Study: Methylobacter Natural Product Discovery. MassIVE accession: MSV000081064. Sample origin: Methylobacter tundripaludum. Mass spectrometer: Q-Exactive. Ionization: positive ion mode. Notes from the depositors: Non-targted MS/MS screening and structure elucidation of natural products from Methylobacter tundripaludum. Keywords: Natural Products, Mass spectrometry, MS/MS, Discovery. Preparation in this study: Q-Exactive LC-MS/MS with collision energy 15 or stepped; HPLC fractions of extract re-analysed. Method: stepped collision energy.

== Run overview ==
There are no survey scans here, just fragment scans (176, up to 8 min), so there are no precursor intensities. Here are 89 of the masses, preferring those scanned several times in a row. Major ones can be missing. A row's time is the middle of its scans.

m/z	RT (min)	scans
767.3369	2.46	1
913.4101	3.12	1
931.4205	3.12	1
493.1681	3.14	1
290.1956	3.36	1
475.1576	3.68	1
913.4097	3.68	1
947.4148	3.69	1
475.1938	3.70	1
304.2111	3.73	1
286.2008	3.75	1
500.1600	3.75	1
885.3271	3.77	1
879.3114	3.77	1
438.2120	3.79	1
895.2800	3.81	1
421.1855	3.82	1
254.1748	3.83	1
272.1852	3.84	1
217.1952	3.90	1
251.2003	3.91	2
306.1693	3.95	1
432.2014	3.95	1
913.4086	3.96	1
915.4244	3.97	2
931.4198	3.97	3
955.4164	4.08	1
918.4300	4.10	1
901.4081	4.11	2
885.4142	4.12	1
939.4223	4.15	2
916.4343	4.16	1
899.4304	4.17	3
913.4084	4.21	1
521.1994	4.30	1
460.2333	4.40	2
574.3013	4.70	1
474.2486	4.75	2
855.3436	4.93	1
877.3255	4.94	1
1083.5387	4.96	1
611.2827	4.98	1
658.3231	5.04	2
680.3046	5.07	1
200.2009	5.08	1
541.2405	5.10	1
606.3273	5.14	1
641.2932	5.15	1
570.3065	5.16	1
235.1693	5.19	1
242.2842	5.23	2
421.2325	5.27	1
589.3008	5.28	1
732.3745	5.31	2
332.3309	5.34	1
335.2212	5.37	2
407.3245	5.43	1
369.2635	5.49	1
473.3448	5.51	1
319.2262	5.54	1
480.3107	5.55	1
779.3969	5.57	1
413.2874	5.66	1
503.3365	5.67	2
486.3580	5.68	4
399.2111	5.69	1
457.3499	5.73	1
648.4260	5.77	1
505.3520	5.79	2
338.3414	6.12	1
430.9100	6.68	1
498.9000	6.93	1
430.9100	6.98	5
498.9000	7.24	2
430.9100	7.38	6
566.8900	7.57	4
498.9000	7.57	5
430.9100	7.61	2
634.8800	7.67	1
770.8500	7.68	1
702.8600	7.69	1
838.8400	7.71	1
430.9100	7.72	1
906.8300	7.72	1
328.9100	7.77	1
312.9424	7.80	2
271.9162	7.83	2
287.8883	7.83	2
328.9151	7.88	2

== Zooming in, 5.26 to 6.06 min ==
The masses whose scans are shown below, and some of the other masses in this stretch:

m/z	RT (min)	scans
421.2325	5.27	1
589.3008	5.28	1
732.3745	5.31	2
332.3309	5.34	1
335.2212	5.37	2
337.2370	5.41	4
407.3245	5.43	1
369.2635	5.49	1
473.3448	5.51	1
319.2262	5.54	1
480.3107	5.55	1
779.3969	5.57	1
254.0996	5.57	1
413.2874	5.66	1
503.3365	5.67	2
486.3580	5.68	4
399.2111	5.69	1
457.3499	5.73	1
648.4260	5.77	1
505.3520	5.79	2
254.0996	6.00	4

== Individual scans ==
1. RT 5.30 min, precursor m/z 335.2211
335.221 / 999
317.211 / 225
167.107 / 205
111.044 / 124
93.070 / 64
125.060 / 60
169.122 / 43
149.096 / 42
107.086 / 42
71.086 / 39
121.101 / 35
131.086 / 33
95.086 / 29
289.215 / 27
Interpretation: The ion is C20H31O4+.
Assigned peaks:
  m/z 71.086 C5H11+
  m/z 93.070 C7H9+
  m/z 95.086 C7H11+
  m/z 107.086 C8H11+
  m/z 111.044 C6H7O2+
  m/z 121.101 C9H13+
  m/z 125.060 C7H9O2+
  m/z 131.086 C10H11+
  m/z 149.096 C10H13O+ (C10H18O3 lost)
  m/z 167.107 C10H15O2+ (C10H16O2 lost)
  m/z 169.122 C10H17O2+ (C10H14O2 lost)
  m/z 289.215 C19H29O2+ (CH2O2 lost)
  m/z 317.211 C20H29O3+ (H2O lost)
  m/z 335.221 C20H31O4+ precursor

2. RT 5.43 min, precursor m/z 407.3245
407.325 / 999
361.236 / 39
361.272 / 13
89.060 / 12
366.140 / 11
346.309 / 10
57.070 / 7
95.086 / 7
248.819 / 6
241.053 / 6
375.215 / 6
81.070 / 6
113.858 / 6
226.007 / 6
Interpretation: Low-mass fragments fit 95.086 C7H11+, 89.060 C4H9O2+, 81.070 C6H9+, 57.070 C4H9+. Commonly read as 89.060 (polyethylene glycol unit), though other structures fit.

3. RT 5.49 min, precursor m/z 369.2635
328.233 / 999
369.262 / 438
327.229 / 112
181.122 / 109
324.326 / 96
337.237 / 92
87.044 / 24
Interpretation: Ion formula probably C21H37O5+. Another ion of the same compound would help confirm this. Some main peaks are unassigned, so the spectrum may be mixed.

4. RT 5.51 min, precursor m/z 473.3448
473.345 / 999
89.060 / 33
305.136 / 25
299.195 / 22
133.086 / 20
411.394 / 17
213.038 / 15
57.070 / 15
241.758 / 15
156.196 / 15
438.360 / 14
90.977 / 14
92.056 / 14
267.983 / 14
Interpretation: The ion is C24H50NaO7+. Another ion of the same compound would help confirm this.

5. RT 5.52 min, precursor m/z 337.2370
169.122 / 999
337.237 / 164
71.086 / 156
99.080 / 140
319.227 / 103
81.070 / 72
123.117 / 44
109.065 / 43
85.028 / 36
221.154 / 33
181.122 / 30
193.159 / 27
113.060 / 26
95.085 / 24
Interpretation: The ion is C20H33O4+.
Assigned peaks:
  m/z 71.086 C5H11+
  m/z 81.070 C6H9+
  m/z 99.080 C6H11O+
  m/z 109.065 C7H9O+
  m/z 123.117 C9H15+
  m/z 169.122 C10H17O2+ (C10H16O2 lost)
  m/z 319.227 C20H31O3+ (H2O lost)
  m/z 337.237 C20H33O4+ precursor

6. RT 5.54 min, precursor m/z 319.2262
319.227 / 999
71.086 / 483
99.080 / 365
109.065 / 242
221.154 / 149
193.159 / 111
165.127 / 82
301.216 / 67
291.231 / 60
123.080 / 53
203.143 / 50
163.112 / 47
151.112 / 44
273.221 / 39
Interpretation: The ion is C20H31O3+.
Assigned peaks:
  m/z 71.086 C5H11+
  m/z 99.080 C6H11O+
  m/z 109.065 C7H9O+
  m/z 123.080 C8H11O+ (C12H20O2 lost)
  m/z 151.112 C10H15O+ (C10H16O2 lost)
  m/z 163.112 C11H15O+ (C9H16O2 lost)
  m/z 165.127 C11H17O+ (C9H14O2 lost)
  m/z 193.159 C13H21O+ (C7H10O2 lost)
  m/z 203.143 C14H19O+ (C6H12O2 lost)
  m/z 221.154 C14H21O2+ (C6H10O lost)
  m/z 273.221 C19H29O+ (CH2O2 lost)
  m/z 291.231 C19H31O2+ (CO lost)
  m/z 301.216 C20H29O2+ (H2O lost)
  m/z 319.227 C20H31O3+ precursor

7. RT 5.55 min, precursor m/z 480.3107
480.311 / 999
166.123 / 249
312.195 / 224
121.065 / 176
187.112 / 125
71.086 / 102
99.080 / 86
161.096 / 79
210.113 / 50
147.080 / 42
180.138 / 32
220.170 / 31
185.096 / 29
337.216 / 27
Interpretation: The ion is C30H42NO4+.
Assigned peaks:
  m/z 71.086 C5H11+
  m/z 99.080 C6H11O+
  m/z 121.065 C8H9O+
  m/z 147.080 C10H11O+
  m/z 161.096 C11H13O+
  m/z 166.123 C10H16NO+
  m/z 180.138 C11H18NO+
  m/z 185.096 C13H13O+
  m/z 187.112 C13H15O+
  m/z 210.113 C11H16NO3+
  m/z 220.170 C14H22NO+
  m/z 312.195 C20H26NO2+ (C10H16O2 lost)
  m/z 337.216 C23H29O2+ (C7H13NO2 lost)
  m/z 480.311 C30H42NO4+ precursor

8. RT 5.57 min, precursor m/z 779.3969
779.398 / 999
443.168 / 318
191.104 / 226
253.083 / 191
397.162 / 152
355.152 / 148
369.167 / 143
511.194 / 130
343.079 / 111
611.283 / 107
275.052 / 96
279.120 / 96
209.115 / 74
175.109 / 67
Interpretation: Ion formula probably C42H60NaO12+. A better scan would help confirm this.
Assigned peaks:
  m/z 175.109 C10H16NaO+
  m/z 191.104 C10H16NaO2+
  m/z 209.115 C10H18NaO3+
  m/z 253.083 C14H14NaO3+
  m/z 275.052 C12H12NaO6+
  m/z 279.120 C13H20NaO5+
  m/z 343.079 C16H16NaO7+
  m/z 355.152 C19H24NaO5+
  m/z 369.167 C20H26NaO5+
  m/z 397.162 C21H26NaO6+
  m/z 443.168 C22H28NaO8+
  m/z 779.398 C42H60NaO12+ precursor

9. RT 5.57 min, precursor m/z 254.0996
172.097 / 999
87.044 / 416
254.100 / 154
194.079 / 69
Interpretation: [M+Na]+ of C10H17NO5; best candidate, uncertain: 2-[acetyl(2-acetyloxyethyl)amino]ethyl acetate, CC(=O)OCCN(CCOC(C)=O)C(C)=O.
Assigned peaks:
  m/z 87.044 C4H7O2+ (C6H10NNaO3 lost)
  m/z 172.097 C8H14NO3+ (C2H3NaO2 lost)
  m/z 194.079 C8H13NNaO3+ (C2H4O2 lost)
  m/z 254.100 C10H17NNaO5+ precursor
Candidates for C10H17NO5 [M+Na]+, with the chance of each:
  2-[acetyl(2-acetyloxyethyl)amino]ethyl acetate, CC(=O)OCCN(CCOC(C)=O)C(C)=O (65%)
  not listed (35%)

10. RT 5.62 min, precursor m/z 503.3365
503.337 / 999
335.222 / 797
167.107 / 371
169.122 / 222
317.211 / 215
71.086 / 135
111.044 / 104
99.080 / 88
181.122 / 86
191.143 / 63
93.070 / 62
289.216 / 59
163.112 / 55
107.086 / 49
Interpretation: Ion C30H47O6+, likely [M+H]+ of C30H46O6; structure open.
Assigned peaks:
  m/z 71.086 C5H11+
  m/z 93.070 C7H9+
  m/z 99.080 C6H11O+
  m/z 107.086 C8H11+
  m/z 111.044 C6H7O2+
  m/z 163.112 C11H15O+
  m/z 167.107 C10H15O2+
  m/z 169.122 C10H17O2+
  m/z 181.122 C11H17O2+
  m/z 191.143 C13H19O+
  m/z 289.216 C19H29O2+
  m/z 317.211 C20H29O3+ (C10H18O3 lost)
  m/z 335.222 C20H31O4+ (C10H16O2 lost)
  m/z 503.337 C30H47O6+ precursor

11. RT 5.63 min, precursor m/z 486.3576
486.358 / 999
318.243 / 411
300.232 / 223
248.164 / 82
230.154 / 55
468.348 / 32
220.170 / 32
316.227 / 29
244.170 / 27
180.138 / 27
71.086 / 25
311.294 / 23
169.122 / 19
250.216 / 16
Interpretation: The ion is C30H48NO4+.
Assigned peaks:
  m/z 71.086 C5H11+
  m/z 169.122 C10H17O2+
  m/z 180.138 C11H18NO+
  m/z 220.170 C14H22NO+
  m/z 230.154 C15H20NO+
  m/z 244.170 C16H22NO+
  m/z 248.164 C15H22NO2+
  m/z 300.232 C20H30NO+ (C10H18O3 lost)
  m/z 311.294 C20H39O2+ (C10H9NO2 lost)
  m/z 316.227 C20H30NO2+ (C10H18O2 lost)
  m/z 318.243 C20H32NO2+ (C10H16O2 lost)
  m/z 468.348 C30H46NO3+ (H2O lost)
  m/z 486.358 C30H48NO4+ precursor

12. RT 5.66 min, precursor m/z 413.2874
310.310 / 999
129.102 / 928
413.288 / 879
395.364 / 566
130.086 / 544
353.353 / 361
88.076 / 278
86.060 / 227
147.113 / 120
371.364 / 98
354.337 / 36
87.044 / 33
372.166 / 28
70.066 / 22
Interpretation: Low-mass fragments fit 147.113 C6H15N2O2+, 130.086 C6H12NO2+, 129.102 C6H13N2O+, 88.076 C4H10NO+, 86.060 C4H8NO+.

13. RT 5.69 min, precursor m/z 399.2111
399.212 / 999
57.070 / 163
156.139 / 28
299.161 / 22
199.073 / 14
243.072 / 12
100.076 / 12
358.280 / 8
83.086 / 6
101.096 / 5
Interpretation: Low-mass fragments fit 156.139 C9H18NO+, 100.076 C5H10NO+, 57.070 C4H9+.

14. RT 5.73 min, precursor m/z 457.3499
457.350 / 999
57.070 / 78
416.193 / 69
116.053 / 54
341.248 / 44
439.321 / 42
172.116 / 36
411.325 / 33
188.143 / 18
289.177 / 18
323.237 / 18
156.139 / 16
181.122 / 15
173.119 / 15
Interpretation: Low-mass fragments fit 156.139 C9H18NO+, 57.070 C4H9+.

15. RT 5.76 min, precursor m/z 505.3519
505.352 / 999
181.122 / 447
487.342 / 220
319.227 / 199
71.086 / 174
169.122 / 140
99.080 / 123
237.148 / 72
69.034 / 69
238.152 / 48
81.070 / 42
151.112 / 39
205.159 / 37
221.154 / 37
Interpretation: The ion is C30H49O6+.
Assigned peaks:
  m/z 69.034 C4H5O+
  m/z 71.086 C5H11+
  m/z 81.070 C6H9+
  m/z 99.080 C6H11O+
  m/z 151.112 C10H15O+
  m/z 169.122 C10H17O2+
  m/z 181.122 C11H17O2+
  m/z 205.159 C14H21O+
  m/z 221.154 C14H21O2+
  m/z 237.148 C14H21O3+
  m/z 319.227 C20H31O3+ (C10H18O3 lost)
  m/z 487.342 C30H47O5+ (H2O lost)
  m/z 505.352 C30H49O6+ precursor

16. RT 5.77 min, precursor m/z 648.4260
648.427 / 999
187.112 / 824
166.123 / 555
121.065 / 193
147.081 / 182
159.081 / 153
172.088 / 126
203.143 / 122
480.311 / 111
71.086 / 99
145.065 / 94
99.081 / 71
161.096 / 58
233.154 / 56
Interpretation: Ion formula probably C40H58NO6+.
Assigned peaks:
  m/z 71.086 C5H11+
  m/z 99.081 C6H11O+
  m/z 121.065 C8H9O+
  m/z 145.065 C10H9O+
  m/z 147.081 C10H11O+
  m/z 159.081 C11H11O+
  m/z 161.096 C11H13O+
  m/z 166.123 C10H16NO+
  m/z 172.088 C12H12O+•
  m/z 187.112 C13H15O+
  m/z 203.143 C14H19O+
  m/z 233.154 C15H21O2+
  m/z 480.311 C30H42NO4+ (C10H16O2 lost)
  m/z 648.427 C40H58NO6+ precursor

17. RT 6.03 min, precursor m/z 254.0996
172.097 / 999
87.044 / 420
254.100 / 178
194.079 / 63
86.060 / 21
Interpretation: [M+Na]+ of C10H17NO5; best candidate, uncertain: 2-[acetyl(2-acetyloxyethyl)amino]ethyl acetate, CC(=O)OCCN(CCOC(C)=O)C(C)=O.
Assigned peaks:
  m/z 87.044 C4H7O2+ (C6H10NNaO3 lost)
  m/z 172.097 C8H14NO3+ (C2H3NaO2 lost)
  m/z 194.079 C8H13NNaO3+ (C2H4O2 lost)
  m/z 254.100 C10H17NNaO5+ precursor
Candidates for C10H17NO5 [M+Na]+, with the chance of each:
  2-[acetyl(2-acetyloxyethyl)amino]ethyl acetate, CC(=O)OCCN(CCOC(C)=O)C(C)=O (65%)
  not listed (35%)

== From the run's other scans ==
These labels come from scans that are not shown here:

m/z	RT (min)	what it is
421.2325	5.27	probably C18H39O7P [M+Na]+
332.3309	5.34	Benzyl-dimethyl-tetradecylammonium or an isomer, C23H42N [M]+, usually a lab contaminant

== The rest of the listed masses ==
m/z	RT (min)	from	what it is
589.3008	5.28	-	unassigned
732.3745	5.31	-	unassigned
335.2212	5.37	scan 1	C20H31O4+
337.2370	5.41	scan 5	C20H33O4+
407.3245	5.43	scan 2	unassigned
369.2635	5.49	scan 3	tentatively C21H37O5+ (the spectrum may be mixed)
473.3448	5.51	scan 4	probably C24H50NaO7+
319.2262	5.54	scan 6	C20H31O3+
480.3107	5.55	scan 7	C30H42NO4+
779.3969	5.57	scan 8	tentatively C42H60NaO12+
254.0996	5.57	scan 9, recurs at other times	tentatively 2-[acetyl(2-acetyloxyethyl)amino]ethyl acetate, C10H17NO5 [M+Na]+, usually a lab contaminant (perhaps background, or a peak's tail)
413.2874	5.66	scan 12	unassigned
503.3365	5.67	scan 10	probably C30H46O6 [M+H]+
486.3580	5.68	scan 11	C30H48NO4+
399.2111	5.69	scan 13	unassigned
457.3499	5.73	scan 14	unassigned
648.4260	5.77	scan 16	tentatively C40H58NO6+
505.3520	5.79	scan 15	C30H49O6+
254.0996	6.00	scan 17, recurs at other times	tentatively 2-[acetyl(2-acetyloxyethyl)amino]ethyl acetate, C10H17NO5 [M+Na]+, usually a lab contaminant (perhaps background, or a peak's tail)